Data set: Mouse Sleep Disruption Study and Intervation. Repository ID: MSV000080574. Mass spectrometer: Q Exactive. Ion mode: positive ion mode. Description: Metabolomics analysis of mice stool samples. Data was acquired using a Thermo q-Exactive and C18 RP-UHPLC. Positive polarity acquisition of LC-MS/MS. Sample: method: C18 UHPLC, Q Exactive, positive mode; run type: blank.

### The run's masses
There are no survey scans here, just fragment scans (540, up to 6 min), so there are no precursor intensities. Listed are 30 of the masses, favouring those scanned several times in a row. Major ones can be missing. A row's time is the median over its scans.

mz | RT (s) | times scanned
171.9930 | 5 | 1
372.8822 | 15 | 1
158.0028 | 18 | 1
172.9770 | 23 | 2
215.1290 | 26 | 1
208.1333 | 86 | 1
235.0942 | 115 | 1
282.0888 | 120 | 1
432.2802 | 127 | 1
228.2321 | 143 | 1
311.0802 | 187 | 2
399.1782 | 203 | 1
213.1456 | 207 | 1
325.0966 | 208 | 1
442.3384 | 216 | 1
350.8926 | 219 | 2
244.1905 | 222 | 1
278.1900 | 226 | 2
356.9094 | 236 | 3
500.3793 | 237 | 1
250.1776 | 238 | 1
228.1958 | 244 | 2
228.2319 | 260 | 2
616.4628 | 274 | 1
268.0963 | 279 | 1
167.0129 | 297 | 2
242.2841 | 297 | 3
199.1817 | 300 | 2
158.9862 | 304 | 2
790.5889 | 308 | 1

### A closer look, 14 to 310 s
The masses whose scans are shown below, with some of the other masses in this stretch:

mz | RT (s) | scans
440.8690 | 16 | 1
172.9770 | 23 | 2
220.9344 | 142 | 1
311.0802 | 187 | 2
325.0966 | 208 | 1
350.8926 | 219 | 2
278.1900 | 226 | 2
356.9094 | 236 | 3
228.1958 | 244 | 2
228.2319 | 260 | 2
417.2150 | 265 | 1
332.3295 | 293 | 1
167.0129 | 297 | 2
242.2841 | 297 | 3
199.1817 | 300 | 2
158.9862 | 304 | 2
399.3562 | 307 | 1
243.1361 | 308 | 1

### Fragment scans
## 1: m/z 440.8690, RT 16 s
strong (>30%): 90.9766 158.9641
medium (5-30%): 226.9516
Reads as inorganic or metal-containing ion. Confidence 0.80.

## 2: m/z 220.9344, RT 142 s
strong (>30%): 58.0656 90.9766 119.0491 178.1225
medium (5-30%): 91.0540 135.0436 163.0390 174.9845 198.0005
No confident match or formula.

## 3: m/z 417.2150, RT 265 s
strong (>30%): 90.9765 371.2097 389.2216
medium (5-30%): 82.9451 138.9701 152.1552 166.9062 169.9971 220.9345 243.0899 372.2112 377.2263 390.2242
Losses from the precursor: CO to 389.2216, CH2O2 to 371.2097.

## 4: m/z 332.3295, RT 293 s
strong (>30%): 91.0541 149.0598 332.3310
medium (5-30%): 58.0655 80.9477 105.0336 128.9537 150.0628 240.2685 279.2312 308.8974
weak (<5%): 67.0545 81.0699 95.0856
Ion formula C23H42N+; adduct and structure open.

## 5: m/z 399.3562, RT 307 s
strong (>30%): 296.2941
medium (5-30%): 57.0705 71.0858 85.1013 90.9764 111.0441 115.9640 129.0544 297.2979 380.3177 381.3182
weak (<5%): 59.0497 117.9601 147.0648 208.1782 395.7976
[M+H]+ of C23H46N2O3; a weak lead is pendecamaine, CCCCCCCCCCCCCCCC(=O)NCCC[N+](C)(C)CC(=O)[O-] or something close to it. Confidence 0.59.
Peak assignments:
- 296.2941 C19H38NO+
- 129.0544 C6H9O3+
- 111.0441 C6H7O2+
- 85.1013 C6H13+
- 71.0858 C5H11+
- 59.0497 C3H7O+
- 57.0705 C4H9+

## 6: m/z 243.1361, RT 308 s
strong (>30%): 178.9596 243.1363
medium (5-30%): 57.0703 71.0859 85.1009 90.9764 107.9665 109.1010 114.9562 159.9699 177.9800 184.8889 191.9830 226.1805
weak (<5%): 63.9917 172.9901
Ion formula C14H20NaO2+; adduct and structure open. This ion alone may not settle the call.

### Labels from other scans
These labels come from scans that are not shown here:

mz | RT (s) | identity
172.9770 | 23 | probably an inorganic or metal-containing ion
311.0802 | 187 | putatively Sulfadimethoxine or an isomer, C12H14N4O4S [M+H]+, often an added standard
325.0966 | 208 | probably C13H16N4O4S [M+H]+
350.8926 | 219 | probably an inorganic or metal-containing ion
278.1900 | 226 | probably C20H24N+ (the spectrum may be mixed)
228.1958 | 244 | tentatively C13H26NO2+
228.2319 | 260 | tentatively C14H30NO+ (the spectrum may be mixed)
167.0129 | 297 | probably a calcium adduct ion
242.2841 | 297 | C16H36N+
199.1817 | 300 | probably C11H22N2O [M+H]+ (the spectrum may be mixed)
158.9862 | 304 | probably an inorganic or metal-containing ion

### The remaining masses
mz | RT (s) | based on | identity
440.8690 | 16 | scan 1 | probably an inorganic or metal-containing ion
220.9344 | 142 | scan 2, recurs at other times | unlabelled (perhaps background, or a peak's tail)
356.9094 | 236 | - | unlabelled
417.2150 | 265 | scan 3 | unlabelled
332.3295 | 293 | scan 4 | probably C23H42N+
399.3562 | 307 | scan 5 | tentatively pendecamaine or an isomer, C23H46N2O3 [M+H]+, usually a lab contaminant
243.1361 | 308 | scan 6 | probably C14H20NaO2+